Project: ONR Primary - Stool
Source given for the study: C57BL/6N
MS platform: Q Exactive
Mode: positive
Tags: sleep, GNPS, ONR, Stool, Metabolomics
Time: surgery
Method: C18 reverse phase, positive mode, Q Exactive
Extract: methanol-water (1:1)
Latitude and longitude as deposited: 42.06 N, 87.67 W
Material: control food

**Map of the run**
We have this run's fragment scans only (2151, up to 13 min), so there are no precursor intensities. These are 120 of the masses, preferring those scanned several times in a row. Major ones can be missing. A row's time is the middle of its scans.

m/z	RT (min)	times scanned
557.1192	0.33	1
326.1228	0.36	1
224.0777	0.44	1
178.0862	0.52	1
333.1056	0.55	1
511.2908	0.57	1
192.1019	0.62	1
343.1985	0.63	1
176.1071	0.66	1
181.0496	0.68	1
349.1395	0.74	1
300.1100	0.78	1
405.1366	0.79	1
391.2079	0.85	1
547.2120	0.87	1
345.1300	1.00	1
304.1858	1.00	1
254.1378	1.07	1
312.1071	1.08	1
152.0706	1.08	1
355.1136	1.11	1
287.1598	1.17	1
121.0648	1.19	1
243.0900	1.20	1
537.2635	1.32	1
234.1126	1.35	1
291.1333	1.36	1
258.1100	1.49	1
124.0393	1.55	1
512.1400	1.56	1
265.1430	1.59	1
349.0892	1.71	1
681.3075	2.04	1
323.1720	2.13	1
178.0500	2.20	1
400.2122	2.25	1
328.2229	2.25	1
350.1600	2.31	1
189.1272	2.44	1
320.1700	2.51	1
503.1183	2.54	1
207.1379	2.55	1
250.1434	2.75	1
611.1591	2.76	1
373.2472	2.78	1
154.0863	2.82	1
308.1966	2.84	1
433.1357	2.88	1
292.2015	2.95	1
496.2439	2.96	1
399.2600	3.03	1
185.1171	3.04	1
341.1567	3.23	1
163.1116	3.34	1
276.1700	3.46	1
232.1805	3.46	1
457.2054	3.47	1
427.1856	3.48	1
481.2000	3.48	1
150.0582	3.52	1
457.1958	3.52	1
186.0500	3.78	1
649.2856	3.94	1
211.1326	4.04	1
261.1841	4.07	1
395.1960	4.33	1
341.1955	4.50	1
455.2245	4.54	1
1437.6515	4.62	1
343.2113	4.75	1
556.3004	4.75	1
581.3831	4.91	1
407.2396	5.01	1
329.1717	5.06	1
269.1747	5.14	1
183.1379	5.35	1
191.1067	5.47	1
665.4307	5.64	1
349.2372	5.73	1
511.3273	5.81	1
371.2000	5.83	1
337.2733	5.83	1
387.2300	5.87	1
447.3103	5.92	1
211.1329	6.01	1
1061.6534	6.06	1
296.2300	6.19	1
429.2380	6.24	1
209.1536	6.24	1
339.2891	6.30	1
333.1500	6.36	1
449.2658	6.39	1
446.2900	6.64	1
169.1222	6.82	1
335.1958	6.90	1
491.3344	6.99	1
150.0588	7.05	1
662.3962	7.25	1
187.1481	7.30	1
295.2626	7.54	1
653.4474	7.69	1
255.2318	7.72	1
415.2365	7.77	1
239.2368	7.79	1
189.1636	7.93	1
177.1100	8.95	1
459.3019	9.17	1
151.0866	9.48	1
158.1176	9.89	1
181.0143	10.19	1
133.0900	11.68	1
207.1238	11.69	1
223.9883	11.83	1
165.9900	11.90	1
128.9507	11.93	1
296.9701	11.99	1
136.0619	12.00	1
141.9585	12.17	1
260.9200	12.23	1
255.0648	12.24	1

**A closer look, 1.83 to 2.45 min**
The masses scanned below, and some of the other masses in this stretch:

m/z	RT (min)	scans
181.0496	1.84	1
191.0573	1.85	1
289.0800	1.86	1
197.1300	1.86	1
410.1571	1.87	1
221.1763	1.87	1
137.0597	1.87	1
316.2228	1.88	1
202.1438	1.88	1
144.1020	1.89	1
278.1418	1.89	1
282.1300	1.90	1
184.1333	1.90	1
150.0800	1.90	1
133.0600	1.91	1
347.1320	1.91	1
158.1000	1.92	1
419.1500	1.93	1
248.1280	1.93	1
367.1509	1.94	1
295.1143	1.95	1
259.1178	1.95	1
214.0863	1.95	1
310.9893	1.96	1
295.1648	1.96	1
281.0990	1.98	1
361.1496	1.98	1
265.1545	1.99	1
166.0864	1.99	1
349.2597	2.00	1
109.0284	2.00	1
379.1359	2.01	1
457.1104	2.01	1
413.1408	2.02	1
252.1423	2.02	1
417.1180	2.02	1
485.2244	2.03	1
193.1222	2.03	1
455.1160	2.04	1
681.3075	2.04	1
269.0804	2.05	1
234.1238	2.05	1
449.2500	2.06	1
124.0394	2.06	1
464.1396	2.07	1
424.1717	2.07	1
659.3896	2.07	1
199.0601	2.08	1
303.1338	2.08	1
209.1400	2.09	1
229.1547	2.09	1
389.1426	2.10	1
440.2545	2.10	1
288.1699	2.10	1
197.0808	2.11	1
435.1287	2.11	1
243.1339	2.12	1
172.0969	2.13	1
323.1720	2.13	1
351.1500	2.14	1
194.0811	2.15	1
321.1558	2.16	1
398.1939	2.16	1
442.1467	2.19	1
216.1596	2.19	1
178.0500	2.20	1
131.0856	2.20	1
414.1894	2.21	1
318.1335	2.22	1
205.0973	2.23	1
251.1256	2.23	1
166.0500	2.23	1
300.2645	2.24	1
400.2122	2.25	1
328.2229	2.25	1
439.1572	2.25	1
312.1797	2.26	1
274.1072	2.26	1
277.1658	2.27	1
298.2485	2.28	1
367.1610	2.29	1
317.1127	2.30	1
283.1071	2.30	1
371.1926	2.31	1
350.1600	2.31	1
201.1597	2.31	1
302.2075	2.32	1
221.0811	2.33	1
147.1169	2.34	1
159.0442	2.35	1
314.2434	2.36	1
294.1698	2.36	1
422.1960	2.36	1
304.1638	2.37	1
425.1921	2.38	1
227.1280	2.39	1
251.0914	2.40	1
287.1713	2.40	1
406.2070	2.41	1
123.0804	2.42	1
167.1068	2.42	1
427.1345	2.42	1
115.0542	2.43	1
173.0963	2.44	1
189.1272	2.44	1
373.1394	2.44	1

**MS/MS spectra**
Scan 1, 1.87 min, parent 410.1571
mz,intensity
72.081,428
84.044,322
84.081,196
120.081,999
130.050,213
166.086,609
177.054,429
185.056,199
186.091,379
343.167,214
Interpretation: Likely formula C18H23N3O8 ([M+H]+, ion C18H24N3O8+).
Possible structures for C18H23N3O8 [M+H]+ (probability): NC(CC(=O)O)C(=O)NC(CCC(=O)NC(Cc1ccccc1)C(=O)O)C(=O)O (in silico) 0.11; none of these 0.89
Peak assignments: 72.081: C4H10N+; 84.044: C4H6NO+; 84.081: C5H10N+; 120.081: C8H10N+; 130.050: C5H8NO3+; 166.086: C9H12NO2+; 177.054: C10H9O3+; 185.056: C7H9N2O4+; 186.091: C12H12NO+

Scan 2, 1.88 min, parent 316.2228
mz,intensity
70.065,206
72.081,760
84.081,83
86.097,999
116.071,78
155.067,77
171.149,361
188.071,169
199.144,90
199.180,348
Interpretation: Likely formula C15H29N3O4 ([M+H]+, ion C15H30N3O4+).
Possible structures for C15H29N3O4 [M+H]+ (probability): CC(C)C(N)C(=O)NC(C(=O)NC(C(=O)O)C(C)C)C(C)C 0.25; none of these 0.75
Peak assignments: 70.065: C4H8N+; 72.081: C4H10N+; 84.081: C5H10N+; 86.097: C5H12N+; 116.071: C5H10NO2+; 171.149: C9H19N2O+ loss of C6H11NO3; 199.144: C10H19N2O2+ loss of C5H11NO2; 199.180: C11H23N2O+ loss of C4H7NO3

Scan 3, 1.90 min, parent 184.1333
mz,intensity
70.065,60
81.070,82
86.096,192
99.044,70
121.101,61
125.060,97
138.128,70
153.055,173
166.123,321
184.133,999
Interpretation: The ion is C10H18NO2+.
Peak assignments: 70.065: C4H8N+ loss of C6H10O2; 81.070: C6H9+ loss of C4H9NO2; 86.096: C5H12N+ loss of C5H6O2; 99.044: C5H7O2+ loss of C5H11N; 121.101: C9H13+ loss of CH5NO2; 125.060: C7H9O2+ loss of C3H9N; 138.128: C9H16N+ loss of CH2O2; 166.123: C10H16NO+ loss of H2O; 184.133: precursor

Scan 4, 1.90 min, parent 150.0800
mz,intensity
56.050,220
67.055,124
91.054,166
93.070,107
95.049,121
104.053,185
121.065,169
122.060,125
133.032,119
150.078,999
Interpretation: Best ion formula, uncertain: C6H8N5+.

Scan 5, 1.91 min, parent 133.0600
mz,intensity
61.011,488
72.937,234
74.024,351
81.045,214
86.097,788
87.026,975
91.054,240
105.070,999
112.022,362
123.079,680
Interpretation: Fragments with one fitting formula: 81.045 C4H5N2+, 74.024 C2H4NO2+. No confident formula. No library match.

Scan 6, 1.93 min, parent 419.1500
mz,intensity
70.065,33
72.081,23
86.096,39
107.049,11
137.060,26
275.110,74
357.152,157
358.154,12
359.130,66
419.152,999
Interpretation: Fragments with one fitting formula: 86.096 C5H12N+, 72.081 C4H10N+, 70.065 C4H8N+. No confident formula. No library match.

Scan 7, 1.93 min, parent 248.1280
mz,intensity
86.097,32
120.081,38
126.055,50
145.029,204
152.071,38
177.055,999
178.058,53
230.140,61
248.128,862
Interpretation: The ion is C14H18NO3+. Likely class: Cinnamic acids and derivatives.
Peak assignments: 126.055: C6H8NO2+ loss of C8H10O; 145.029: C9H5O2+ loss of C5H13NO; 177.055: C10H9O3+ loss of C4H9N; 248.128: precursor

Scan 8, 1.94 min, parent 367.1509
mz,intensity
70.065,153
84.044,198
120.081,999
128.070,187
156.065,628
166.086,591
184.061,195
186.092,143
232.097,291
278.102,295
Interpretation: Likely formula C17H22N2O7 ([M+H]+, ion C17H23N2O7+). Likely class: Carboxylic acids and derivatives.
Possible structures for C17H22N2O7 [M+H]+ (probability): CC(NC(CCC(=O)NC(Cc1ccccc1)C(=O)O)C(=O)O)C(=O)O (in silico) 0.17; none of these 0.83
Peak assignments: 70.065: C4H8N+; 84.044: C4H6NO+; 120.081: C8H10N+; 128.070: C6H10NO2+; 156.065: C7H10NO3+; 166.086: C9H12NO2+; 184.061: C8H10NO4+ loss of C9H13NO3; 186.092: C12H12NO+ loss of C5H11NO6; 232.097: C13H14NO3+ loss of C4H9NO4; 278.102: C14H16NO5+ loss of C3H7NO2

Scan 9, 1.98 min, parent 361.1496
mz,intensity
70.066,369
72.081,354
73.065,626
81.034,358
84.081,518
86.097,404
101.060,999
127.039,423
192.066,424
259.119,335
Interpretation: Fragments with one fitting formula: 127.039 C6H7O3+, 101.060 C5H9O2+, 86.097 C5H12N+, 84.081 C5H10N+, 81.034 C5H5O+, 73.065 C4H9O+, 72.081 C4H10N+, 70.066 C4H8N+. No confident formula. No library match.

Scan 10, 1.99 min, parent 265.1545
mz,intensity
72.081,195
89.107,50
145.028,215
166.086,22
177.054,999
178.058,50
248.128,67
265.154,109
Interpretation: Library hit: Feruloylputrescine; C14H20N2O3; [M+H]+; COc1cc(C=CC(=O)NCCCCN)ccc1O. Class: Phenylpropanoids and polyketides / Cinnamic acids and derivatives.
Peak assignments: 72.081: C4H10N+ (*CCCCN); 89.107: C4H13N2+ (*NCCCCN); 145.028: C9H5O2+; 177.054: C10H9O3+ feruloyl acylium; 248.128: C14H18NO3+ loss of NH3; 265.154: precursor

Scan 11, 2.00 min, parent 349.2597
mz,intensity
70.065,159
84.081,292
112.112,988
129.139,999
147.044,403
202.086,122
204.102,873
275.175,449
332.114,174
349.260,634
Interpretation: Likely formula C19H32N4O2 ([M+H]+, ion C19H33N4O2+).
Possible structures for C19H32N4O2 [M+H]+ (probability): NCCCNCCCCNCCCNC(=O)C=Cc1ccc(O)cc1 (in silico) 0.19; NCCCNCCCCNCCCNC(=O)C=Cc1cccc(O)c1 0.13; none of these 0.68
Peak assignments: 70.065: C4H8N+; 84.081: C5H10N+; 112.112: C7H14N+; 129.139: C7H17N2+; 147.044: C9H7O2+; 204.102: C12H14NO2+ loss of C7H19N3; 275.175: C16H23N2O2+ loss of C3H10N2; 349.260: precursor

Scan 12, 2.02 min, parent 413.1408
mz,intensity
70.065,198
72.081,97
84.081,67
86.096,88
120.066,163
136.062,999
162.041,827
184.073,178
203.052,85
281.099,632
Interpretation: [M+H]+ of C15H20N6O8. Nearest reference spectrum N6-Threonylcarbamoyladenosine, OCC1OC(n2cnc3c(NC(=O)NC(C(=O)O)C(C)O)ncnc32)C(O)C1O; the fit is partial, so an isomer is as likely. (Purine nucleosides).
Peak assignments: 120.066: C4H10NO3+; 136.062: C5H6N5+; 162.041: C6H4N5O+; 281.099: C10H13N6O4+ loss of C5H8O4

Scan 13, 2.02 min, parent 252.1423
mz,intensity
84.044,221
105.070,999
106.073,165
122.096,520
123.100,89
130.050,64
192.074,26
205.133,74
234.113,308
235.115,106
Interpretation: Likely formula C13H18N2O3 ([M+H]+, ion C13H19N2O3+). Likely class: Carboxylic acids and derivatives. The selected precursor is its M+1 isotope peak.

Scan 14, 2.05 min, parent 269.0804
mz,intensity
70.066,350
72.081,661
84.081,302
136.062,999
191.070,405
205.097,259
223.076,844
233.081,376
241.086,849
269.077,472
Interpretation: Precursor loses CO to 241.086, CH2O2 to 223.076. Fragments with one fitting formula: 136.062 C5H6N5+, 84.081 C5H10N+, 72.081 C4H10N+, 70.066 C4H8N+. No confident formula. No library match.

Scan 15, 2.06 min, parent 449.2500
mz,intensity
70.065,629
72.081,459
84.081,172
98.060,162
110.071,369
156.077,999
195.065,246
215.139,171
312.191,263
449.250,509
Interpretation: Likely formula C21H32N6O5 ([M+H]+, ion C21H33N6O5+). Likely class: Polypeptides.
Possible structures for C21H32N6O5 [M+H]+ (probability): CC(C)C(NC(=O)C1CCCN1C(=O)C1CCCN1)C(=O)NC(Cc1cnc[nH]1)C(=O)O (in silico) 0.22; none of these 0.78
Peak assignments: 70.065: C4H8N+; 72.081: C4H10N+; 84.081: C5H10N+; 98.060: C5H8NO+; 110.071: C5H8N3+; 156.077: C6H10N3O2+; 195.065: C10H11O4+; 215.139: C10H19N2O3+; 312.191: C15H26N3O4+ loss of C6H7N3O; 449.250: precursor

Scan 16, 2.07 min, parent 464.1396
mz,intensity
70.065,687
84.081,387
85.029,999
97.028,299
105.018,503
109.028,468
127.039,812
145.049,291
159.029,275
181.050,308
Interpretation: The ion is C18H26NO13+. Likely class: Tannins.
Peak assignments: 85.029: C4H5O2+; 97.028: C5H5O2+; 105.018: C3H5O4+; 109.028: C6H5O2+; 127.039: C6H7O3+; 145.049: C6H9O4+; 159.029: C6H7O5+; 181.050: C9H9O4+

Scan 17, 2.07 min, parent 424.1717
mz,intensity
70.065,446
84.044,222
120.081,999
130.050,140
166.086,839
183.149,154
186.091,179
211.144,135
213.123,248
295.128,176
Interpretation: Likely formula C19H25N3O8 ([M+H]+, ion C19H26N3O8+). Likely class: Carboxylic acids and derivatives.
Possible structures for C19H25N3O8 [M+H]+ (probability): NC(CCC(=O)NC(CCC(=O)NC(Cc1ccccc1)C(=O)O)C(=O)O)C(=O)O (in silico) 0.17; NC(CCC(=O)NC(CCC(=O)O)C(=O)NC(Cc1ccccc1)C(=O)O)C(=O)O (in silico) 0.03; none of these 0.80
Peak assignments: 70.065: C4H8N+; 84.044: C4H6NO+; 120.081: C8H10N+; 130.050: C5H8NO3+; 166.086: C9H12NO2+; 183.149: C10H19N2O+; 186.091: C12H12NO+; 211.144: C11H19N2O2+; 213.123: C10H17N2O3+; 295.128: C14H19N2O5+ loss of C5H7NO3

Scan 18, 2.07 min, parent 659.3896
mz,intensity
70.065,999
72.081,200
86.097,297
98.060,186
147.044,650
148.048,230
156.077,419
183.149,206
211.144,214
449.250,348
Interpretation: Fragments with one fitting formula: 156.077 C6H10N3O2+, 98.060 C5H8NO+, 86.097 C5H12N+, 72.081 C4H10N+, 70.065 C4H8N+. No confident formula. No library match.

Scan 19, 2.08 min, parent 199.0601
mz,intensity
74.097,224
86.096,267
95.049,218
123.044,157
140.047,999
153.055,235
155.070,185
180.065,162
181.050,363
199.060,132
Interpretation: Precursor ion composition C9H11O5+; no structure assigned.
Peak assignments: 95.049: C6H7O+ loss of C3H4O4; 123.044: C7H7O2+ loss of C2H4O3; 140.047: C7H8O3+•; 153.055: C8H9O3+ loss of CH2O2; 155.070: C8H11O3+ loss of CO2; 181.050: C9H9O4+ loss of H2O; 199.060: precursor

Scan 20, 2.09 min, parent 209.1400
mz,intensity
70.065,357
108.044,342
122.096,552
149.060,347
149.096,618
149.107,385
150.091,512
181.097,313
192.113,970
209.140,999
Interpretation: Precursor ion composition C10H17N4O+; no structure assigned.
Peak assignments: 70.065: C4H8N+ loss of C6H9N3O; 108.044: C6H6NO+ loss of C4H11N3; 122.096: C8H12N+ loss of C2H5N3O; 149.107: C9H13N2+ loss of CH4N2O; 150.091: C9H12NO+ loss of CH5N3; 192.113: C10H14N3O+ loss of NH3; 209.140: precursor

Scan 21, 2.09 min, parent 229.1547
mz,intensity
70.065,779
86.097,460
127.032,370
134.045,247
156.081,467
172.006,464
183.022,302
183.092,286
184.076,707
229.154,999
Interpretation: Fragments with one fitting formula: 86.097 C5H12N+, 70.065 C4H8N+. No confident formula. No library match.

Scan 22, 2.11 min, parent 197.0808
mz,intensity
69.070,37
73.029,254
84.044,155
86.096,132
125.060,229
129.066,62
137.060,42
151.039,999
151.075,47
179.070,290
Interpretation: Formula only (level 4): C10H12O4, [M+H]+.
Peak assignments: 73.029: C3H5O2+ loss of C7H8O2; 125.060: C7H9O2+ loss of C3H4O2; 137.060: C8H9O2+ loss of C2H4O2; 151.039: C8H7O3+ loss of C2H6O; 151.075: C9H11O2+ loss of CH2O2; 179.070: C10H11O3+ loss of H2O

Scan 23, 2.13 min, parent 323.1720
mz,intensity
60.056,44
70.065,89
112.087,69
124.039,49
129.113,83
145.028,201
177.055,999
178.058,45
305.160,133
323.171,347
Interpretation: Likely formula C15H22N4O4 ([M+H]+, ion C15H23N4O4+). Likely class: Cinnamic acids and derivatives.
Possible structures for C15H22N4O4 [M+H]+ (probability): COc1cc(C=CC(=O)NCCC(O)CNC(=N)N)ccc1O (in silico) 0.11; COc1cc(C=CC(=O)NCC(O)CCNC(=N)N)ccc1O (in silico) 0.03; none of these 0.86
Peak assignments: 70.065: C4H8N+; 112.087: C5H10N3+; 124.039: C6H6NO2+ loss of C9H17N3O2; 129.113: C5H13N4+ loss of C10H10O4; 145.028: C9H5O2+ loss of C6H18N4O2; 177.055: C10H9O3+ loss of C5H14N4O; 323.171: precursor

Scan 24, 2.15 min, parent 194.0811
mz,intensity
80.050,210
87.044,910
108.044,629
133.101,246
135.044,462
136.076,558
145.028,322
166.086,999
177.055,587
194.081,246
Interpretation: The ion is C10H12NO3+.
Possible structures (probability): 4-[2-formyl-5-(hydroxymethyl)pyrrol-1-yl]butanoic acid, O=Cc1ccc(CO)n1CCCC(=O)O as [M+H-H2O]+ 0.49; CCC1C(=O)OCc2ccc(C=O)n21 as [M+H]+ 0.09; none of these 0.42
Peak assignments: 80.050: C5H6N+ loss of C5H6O3; 87.044: C4H7O2+ loss of C6H5NO; 108.044: C6H6NO+ loss of C4H6O2; 135.044: C8H7O2+ loss of C2H5NO; 136.076: C8H10NO+ loss of C2H2O2; 145.028: C9H5O2+; 166.086: C9H12NO2+ loss of CO; 177.055: C10H9O3+ loss of NH3; 194.081: precursor

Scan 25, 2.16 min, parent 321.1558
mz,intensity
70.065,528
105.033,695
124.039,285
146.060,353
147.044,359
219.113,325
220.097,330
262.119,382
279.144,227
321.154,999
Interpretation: Best ion formula, uncertain: C15H21N4O4+. This ion alone may not settle the call.
Peak assignments: 70.065: C4H8N+; 105.033: C7H5O+; 124.039: C6H6NO2+ loss of C9H15N3O2; 146.060: C9H8NO+ loss of C6H13N3O3; 147.044: C9H7O2+ loss of C6H14N4O2; 219.113: C12H15N2O2+ loss of C3H6N2O2; 220.097: C12H14NO3+ loss of C3H7N3O; 262.119: C13H16N3O3+ loss of C2H5NO; 279.144: C13H19N4O3+ loss of C2H2O; 321.154: precursor

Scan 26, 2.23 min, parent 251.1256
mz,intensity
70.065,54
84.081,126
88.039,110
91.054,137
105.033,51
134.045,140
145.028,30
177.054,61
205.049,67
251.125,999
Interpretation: Fragments with one fitting formula: 88.039 C3H6NO2+, 84.081 C5H10N+, 70.065 C4H8N+. No confident formula. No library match.

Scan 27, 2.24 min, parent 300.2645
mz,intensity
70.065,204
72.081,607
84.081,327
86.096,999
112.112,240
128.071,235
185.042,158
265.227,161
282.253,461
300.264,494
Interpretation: Formula only (level 4): C16H33N3O2, [M+H]+.
Peak assignments: 70.065: C4H8N+; 72.081: C4H10N+; 84.081: C5H10N+; 86.096: C5H12N+; 112.112: C7H14N+ loss of C9H20N2O2; 128.071: C6H10NO2+ loss of C10H24N2; 265.227: C16H29N2O+ loss of H2O + NH3; 282.253: C16H32N3O+ loss of H2O; 300.264: precursor

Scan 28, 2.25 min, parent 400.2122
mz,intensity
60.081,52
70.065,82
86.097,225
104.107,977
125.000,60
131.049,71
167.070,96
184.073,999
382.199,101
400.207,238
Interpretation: Level 4: C23H29NO5 | [M+H]+.
Peak assignments: 60.081: C3H10N+; 70.065: C4H8N+; 86.097: C5H12N+; 104.107: C5H14NO+; 131.049: C9H7O+; 167.070: C9H11O3+; 400.207: precursor

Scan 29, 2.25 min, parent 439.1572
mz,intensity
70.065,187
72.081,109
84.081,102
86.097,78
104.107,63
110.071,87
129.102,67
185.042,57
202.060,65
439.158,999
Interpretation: Fragments with one fitting formula: 129.102 C6H13N2O+, 110.071 C5H8N3+, 104.107 C5H14NO+, 86.097 C5H12N+, 84.081 C5H10N+, 72.081 C4H10N+, 70.065 C4H8N+. Ranked ion formulas (unconfirmed): C17H23N6O8+, score 0.21. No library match.

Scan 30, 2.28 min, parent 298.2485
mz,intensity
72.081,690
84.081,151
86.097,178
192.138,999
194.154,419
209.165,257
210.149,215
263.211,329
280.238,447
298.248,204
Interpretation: Best ion formula, uncertain: C16H32N3O2+.
Peak assignments: 72.081: C4H10N+; 84.081: C5H10N+; 86.097: C5H12N+; 194.154: C12H20NO+ loss of C4H12N2O; 209.165: C12H21N2O+ loss of C4H11NO; 210.149: C12H20NO2+ loss of C4H12N2; 263.211: C16H27N2O+ loss of H2O + NH3; 280.238: C16H30N3O+ loss of H2O; 298.248: precursor

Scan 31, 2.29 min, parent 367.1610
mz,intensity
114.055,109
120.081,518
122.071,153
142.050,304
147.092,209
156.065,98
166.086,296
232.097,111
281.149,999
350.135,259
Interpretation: The ion is C16H23N4O6+. Likely class: Carboxylic acids and derivatives.
Peak assignments: 114.055: C5H8NO2+; 120.081: C8H10N+; 122.071: C6H8N3+; 142.050: C6H8NO3+; 147.092: C9H11N2+; 156.065: C7H10NO3+; 166.086: C9H12NO2+; 232.097: C13H14NO3+ loss of C3H9N3O3; 281.149: C14H21N2O4+ loss of C2H2N2O2; 350.135: C16H20N3O6+ loss of NH3

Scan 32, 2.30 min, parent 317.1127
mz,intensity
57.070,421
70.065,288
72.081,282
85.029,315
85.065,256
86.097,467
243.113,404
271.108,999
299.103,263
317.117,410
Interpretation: Best ion formula, uncertain: C16H17N2O5+. A better scan would help confirm this.
Peak assignments: 57.070: C4H9+; 70.065: C4H8N+; 72.081: C4H10N+; 85.029: C4H5O2+; 85.065: C5H9O+; 243.113: C14H15N2O2+ loss of C2H2O3; 271.108: C15H15N2O3+ loss of CH2O2; 299.103: C16H15N2O4+ loss of H2O; 317.117: precursor

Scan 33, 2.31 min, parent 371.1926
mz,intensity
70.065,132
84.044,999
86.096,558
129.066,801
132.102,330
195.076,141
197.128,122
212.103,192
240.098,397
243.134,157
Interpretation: Likely formula C16H26N4O6 ([M+H]+, ion C16H27N4O6+).
Possible structures for C16H26N4O6 [M+H]+ (probability): CC(C)CC(NC(=O)C(CCC(N)=O)NC(=O)C1CCC(=O)N1)C(=O)O (in silico) 0.09; CCC(C)C(NC(=O)C(CCC(N)=O)NC(=O)C1CCC(=O)N1)C(=O)O (in silico) 0.03; none of these 0.88
Peak assignments: 70.065: C4H8N+; 84.044: C4H6NO+; 86.096: C5H12N+; 129.066: C5H9N2O2+; 132.102: C6H14NO2+; 195.076: C9H11N2O3+ loss of C7H16N2O3; 197.128: C10H17N2O2+ loss of C6H10N2O4; 212.103: C9H14N3O3+ loss of C7H13NO3; 240.098: C10H14N3O4+ loss of C6H13NO2; 243.134: C11H19N2O4+ loss of C5H8N2O2

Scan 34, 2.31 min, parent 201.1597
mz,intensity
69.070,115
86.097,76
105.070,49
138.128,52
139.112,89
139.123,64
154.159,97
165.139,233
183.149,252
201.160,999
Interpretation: Likely formula C10H20N2O2 ([M+H]+, ion C10H21N2O2+).
Peak assignments: 69.070: C5H9+ loss of C5H12N2O2; 86.097: C5H12N+ loss of C5H9NO2; 105.070: C8H9+; 138.128: C9H16N+ loss of CH5NO2; 139.112: C9H15O+ loss of CH6N2O; 139.123: C8H15N2+ loss of C2H6O2; 165.139: C10H17N2+ loss of 2 H2O; 183.149: C10H19N2O+ loss of H2O; 201.160: precursor

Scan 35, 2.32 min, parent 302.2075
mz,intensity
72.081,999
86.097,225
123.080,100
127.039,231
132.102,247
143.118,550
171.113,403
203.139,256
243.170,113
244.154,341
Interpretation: Best ion formula, uncertain: C14H28N3O4+.
Possible structures for C14H27N3O4 [M+H]+ (probability): Val-Ala-Ile, CCC(C)C(NC(=O)C(C)NC(=O)C(N)C(C)C)C(=O)O 0.15; Ala-Val-Leu, CC(C)CC(NC(=O)C(NC(=O)C(C)N)C(C)C)C(=O)O 0.08; Gly-Ile-Ile, CCC(C)C(NC(=O)C(NC(=O)CN)C(C)CC)C(=O)O 0.06; Val-Ala-Leu, CC(C)CC(NC(=O)C(C)NC(=O)C(N)C(C)C)C(=O)O 0.05; Ala-Val-Ile, CCC(C)C(NC(=O)C(NC(=O)C(C)N)C(C)C)C(=O)O 0.04; none of these 0.62
Peak assignments: 72.081: C4H10N+; 86.097: C5H12N+; 123.080: C8H11O+ loss of C6H17N3O3; 127.039: C6H7O3+ loss of C8H21N3O; 132.102: C6H14NO2+ loss of C8H14N2O2; 143.118: C7H15N2O+ loss of C7H13NO3; 171.113: C8H15N2O2+ loss of C6H13NO2; 203.139: C9H19N2O3+ loss of C5H9NO; 243.170: C12H23N2O3+ loss of C2H5NO; 244.154: C12H22NO4+ loss of C2H6N2

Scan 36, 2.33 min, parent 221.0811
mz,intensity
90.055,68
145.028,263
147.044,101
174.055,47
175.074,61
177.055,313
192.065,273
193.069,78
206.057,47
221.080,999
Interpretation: Fragments with one fitting formula: 90.055 C3H8NO2+. No confident formula. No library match.

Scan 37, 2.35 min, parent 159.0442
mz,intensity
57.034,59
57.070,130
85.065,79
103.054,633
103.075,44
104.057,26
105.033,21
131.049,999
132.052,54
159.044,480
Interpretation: The ion is C10H7O2+.
Peak assignments: 103.054: C8H7+ loss of C2O2; 131.049: C9H7O+ loss of CO; 159.044: precursor

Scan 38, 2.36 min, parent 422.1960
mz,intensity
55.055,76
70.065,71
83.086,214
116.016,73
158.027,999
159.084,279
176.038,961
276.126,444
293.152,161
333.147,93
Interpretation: Likely formula C17H31N3O7S ([M+H]+, ion C17H32N3O7S+).
Peak assignments: 55.055: C4H7+; 70.065: C4H8N+; 83.086: C6H11+; 116.016: C4H6NOS+; 158.027: C6H8NO2S+; 159.084: C8H15OS+; 176.038: C6H10NO3S+; 276.126: C12H22NO4S+ loss of C5H10N2O3; 293.152: C12H25N2O4S+ loss of C5H7NO3; 333.147: C14H25N2O5S+ loss of C3H7NO2

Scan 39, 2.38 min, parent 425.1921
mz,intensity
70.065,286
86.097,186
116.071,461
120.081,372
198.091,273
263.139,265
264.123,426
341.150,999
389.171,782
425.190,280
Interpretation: Likely formula C20H28N2O8 ([M+H]+, ion C20H29N2O8+). Likely class: Carboxylic acids and derivatives.
Possible structures for C20H28N2O8 [M+H]+ (probability): O=C(CNC(Cc1ccccc1)C(=O)N1CCCC1C(=O)O)C(O)C(O)C(O)CO (in silico) 0.13; O=C(O)C1CCCN1C(=O)C(Cc1ccccc1)NCC1(O)OC(CO)C(O)C1O (in silico) 0.04; none of these 0.83
Peak assignments: 70.065: C4H8N+; 86.097: C5H12N+; 116.071: C5H10NO2+; 120.081: C8H10N+; 198.091: C13H12NO+; 263.139: C14H19N2O3+ loss of C6H10O5; 264.123: C14H18NO4+ loss of C6H11NO4; 341.150: C19H21N2O4+; 389.171: C20H25N2O6+ loss of 2 H2O; 425.190: precursor

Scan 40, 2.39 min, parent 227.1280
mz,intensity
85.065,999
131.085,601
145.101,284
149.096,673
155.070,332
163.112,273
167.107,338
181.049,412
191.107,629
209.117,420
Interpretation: The ion is C12H19O4+. Likely class: Fatty Acyls.
Peak assignments: 85.065: C5H9O+ loss of C7H10O3; 131.085: C10H11+; 145.101: C11H13+; 149.096: C10H13O+ loss of C2H6O3; 155.070: C8H11O3+ loss of C4H8O; 163.112: C11H15O+ loss of CH2O2 + H2O; 167.107: C10H15O2+ loss of C2H4O2; 191.107: C12H15O2+ loss of 2 H2O; 209.117: C12H17O3+ loss of H2O

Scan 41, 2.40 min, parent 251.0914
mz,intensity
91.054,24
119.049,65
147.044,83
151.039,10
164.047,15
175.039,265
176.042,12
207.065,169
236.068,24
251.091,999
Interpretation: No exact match. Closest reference: Sinapic acid, COc1cc(C=CC(=O)O)cc(OC)c1O ([M+H]+ 225.0757), shifted by +26.0157 (+C2H2). That gives C13H14O5 ([M+H]+). The formula is firmer than the structure.
Peak assignments: 119.049: C8H7O+ loss of C5H8O4; 147.044: C9H7O2+ loss of C4H8O3; 151.039: C8H7O3+ loss of C5H8O2; 175.039: C10H7O3+ loss of C3H8O2; 207.065: C11H11O4+ loss of C2H4O; 251.091: precursor

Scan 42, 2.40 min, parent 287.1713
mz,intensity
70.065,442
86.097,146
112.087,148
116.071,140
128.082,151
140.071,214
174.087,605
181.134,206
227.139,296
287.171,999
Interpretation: Likely formula C12H22N4O4 ([M+H]+, ion C12H23N4O4+). Likely class: Carboxylic acids and derivatives.
Peak assignments: 70.065: C4H8N+; 86.097: C5H12N+; 112.087: C5H10N3+ loss of C7H13NO4; 116.071: C5H10NO2+ loss of C7H13N3O2; 128.082: C5H10N3O+ loss of C7H13NO3; 140.071: C7H10NO2+ loss of C5H13N3O2; 174.087: C6H12N3O3+ loss of C6H11NO; 181.134: C10H17N2O+ loss of C2H6N2O3; 227.139: C11H19N2O3+ loss of CH4N2O; 287.171: precursor

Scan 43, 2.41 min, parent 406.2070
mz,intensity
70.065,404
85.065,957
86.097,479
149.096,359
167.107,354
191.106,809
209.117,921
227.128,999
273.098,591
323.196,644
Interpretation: The ion is C18H32NO9+. Likely class: Fatty Acyls.
Peak assignments: 85.065: C5H9O+; 149.096: C10H13O+; 167.107: C10H15O2+; 191.106: C12H15O2+; 209.117: C12H17O3+ loss of C6H15NO6; 227.128: C12H19O4+ loss of C6H13NO5

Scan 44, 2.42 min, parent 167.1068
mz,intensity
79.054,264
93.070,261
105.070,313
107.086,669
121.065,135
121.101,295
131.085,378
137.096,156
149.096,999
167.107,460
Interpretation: The ion is C10H15O2+. May be an in-source fragment.
Peak assignments: 79.054: C6H7+ loss of C4H8O2; 93.070: C7H9+ loss of C3H6O2; 105.070: C8H9+ loss of C2H6O2; 107.086: C8H11+ loss of C2H4O2; 121.065: C8H9O+ loss of C2H6O; 121.101: C9H13+ loss of CH2O2; 131.085: C10H11+ loss of 2 H2O; 137.096: C9H13O+ loss of CH2O; 149.096: C10H13O+ loss of H2O; 167.107: precursor

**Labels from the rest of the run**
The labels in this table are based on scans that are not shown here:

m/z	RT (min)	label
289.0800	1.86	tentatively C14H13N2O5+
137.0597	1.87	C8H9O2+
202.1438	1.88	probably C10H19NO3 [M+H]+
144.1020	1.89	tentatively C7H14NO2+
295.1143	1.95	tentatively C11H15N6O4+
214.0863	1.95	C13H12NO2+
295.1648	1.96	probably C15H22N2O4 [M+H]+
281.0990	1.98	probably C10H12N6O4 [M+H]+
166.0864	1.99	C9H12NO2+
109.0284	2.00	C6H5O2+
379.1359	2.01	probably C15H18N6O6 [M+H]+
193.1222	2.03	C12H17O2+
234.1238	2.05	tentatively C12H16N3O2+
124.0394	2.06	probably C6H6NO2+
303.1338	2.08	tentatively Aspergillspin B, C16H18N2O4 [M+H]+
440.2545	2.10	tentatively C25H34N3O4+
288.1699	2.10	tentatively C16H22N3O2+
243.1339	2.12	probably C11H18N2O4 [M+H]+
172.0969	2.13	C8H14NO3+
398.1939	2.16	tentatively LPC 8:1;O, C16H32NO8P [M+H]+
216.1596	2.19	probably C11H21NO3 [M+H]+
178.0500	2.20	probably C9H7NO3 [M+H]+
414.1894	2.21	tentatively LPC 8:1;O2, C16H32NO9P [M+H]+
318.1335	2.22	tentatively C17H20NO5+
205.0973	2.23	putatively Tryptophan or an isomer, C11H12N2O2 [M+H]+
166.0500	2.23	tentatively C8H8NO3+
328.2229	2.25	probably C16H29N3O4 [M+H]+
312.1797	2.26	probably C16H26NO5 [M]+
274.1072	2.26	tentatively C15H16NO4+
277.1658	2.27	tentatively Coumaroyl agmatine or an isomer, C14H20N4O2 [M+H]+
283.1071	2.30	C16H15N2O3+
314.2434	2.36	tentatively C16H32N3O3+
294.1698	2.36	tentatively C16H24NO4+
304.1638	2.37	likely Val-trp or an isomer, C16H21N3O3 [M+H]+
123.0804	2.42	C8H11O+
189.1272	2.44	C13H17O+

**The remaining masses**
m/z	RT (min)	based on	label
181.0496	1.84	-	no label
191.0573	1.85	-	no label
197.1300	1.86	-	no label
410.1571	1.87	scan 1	probably C18H23N3O8 [M+H]+
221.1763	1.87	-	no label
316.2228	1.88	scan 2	probably C15H29N3O4 [M+H]+
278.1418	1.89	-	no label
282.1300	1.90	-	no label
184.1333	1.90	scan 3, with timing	probably [M+H-H2O]+ of the molecule that gives 202.1438 (C10H19NO3)
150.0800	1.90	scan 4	tentatively C6H8N5+
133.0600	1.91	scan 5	no label
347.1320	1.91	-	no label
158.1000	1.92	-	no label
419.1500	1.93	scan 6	no label
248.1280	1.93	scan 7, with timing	probably [M+H-NH3]+ of the molecule that gives 265.1545 (putatively Feruloylputrescine)
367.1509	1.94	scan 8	probably C17H22N2O7 [M+H]+
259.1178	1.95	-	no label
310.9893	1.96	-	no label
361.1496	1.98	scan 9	no label
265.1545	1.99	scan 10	putatively Feruloylputrescine, C14H20N2O3 [M+H]+
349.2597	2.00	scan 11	probably C19H32N4O2 [M+H]+
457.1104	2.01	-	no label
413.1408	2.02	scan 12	tentatively N6-Threonylcarbamoyladenosine or an isomer, C15H20N6O8 [M+H]+
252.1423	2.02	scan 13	perhaps an isotope peak of C13H19N2O3+
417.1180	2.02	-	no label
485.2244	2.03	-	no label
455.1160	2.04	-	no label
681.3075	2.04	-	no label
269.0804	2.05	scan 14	no label
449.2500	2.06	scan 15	probably C21H32N6O5 [M+H]+
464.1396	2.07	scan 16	C18H26NO13+
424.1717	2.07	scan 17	probably C19H25N3O8 [M+H]+
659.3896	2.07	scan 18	no label
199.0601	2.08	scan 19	C9H11O5+
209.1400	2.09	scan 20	C10H17N4O+
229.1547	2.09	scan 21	no label
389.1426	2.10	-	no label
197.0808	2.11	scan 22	probably C10H12O4 [M+H]+
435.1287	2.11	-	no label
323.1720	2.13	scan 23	probably C15H22N4O4 [M+H]+
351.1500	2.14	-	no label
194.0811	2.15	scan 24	C10H12NO3+
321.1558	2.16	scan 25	tentatively C15H21N4O4+
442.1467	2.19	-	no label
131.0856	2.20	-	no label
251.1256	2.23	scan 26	no label
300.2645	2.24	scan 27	probably C16H33N3O2 [M+H]+
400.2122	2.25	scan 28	probably C23H29NO5 [M+H]+
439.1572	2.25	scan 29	no label
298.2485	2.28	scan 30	tentatively C16H32N3O2+
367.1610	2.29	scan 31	C16H23N4O6+
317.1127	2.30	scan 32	tentatively C16H17N2O5+
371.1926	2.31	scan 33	probably C16H26N4O6 [M+H]+
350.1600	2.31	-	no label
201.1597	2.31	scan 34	probably C10H20N2O2 [M+H]+
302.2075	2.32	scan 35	tentatively C14H28N3O4+
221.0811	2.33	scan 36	no label
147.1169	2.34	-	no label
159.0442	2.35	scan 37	C10H7O2+
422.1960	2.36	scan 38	probably C17H31N3O7S [M+H]+
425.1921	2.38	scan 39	probably C20H28N2O8 [M+H]+
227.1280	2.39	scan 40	C12H19O4+
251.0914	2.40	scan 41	probably C13H14O5 [M+H]+
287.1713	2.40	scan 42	probably C12H22N4O4 [M+H]+
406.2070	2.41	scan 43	C18H32NO9+
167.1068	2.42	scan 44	C10H15O2+
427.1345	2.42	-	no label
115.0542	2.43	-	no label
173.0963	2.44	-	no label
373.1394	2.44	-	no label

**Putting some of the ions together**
- At 1.88 min, 2 masses probably come from one molecule, C10H19NO3: 202.1438 [M+H]+ and 184.1333 [M+H-H2O]+.
- At 1.99 min, 2 masses probably come from one molecule, putatively Feruloylputrescine (C14H20N2O3): 265.1545 [M+H]+ and 248.1280 [M+H-NH3]+.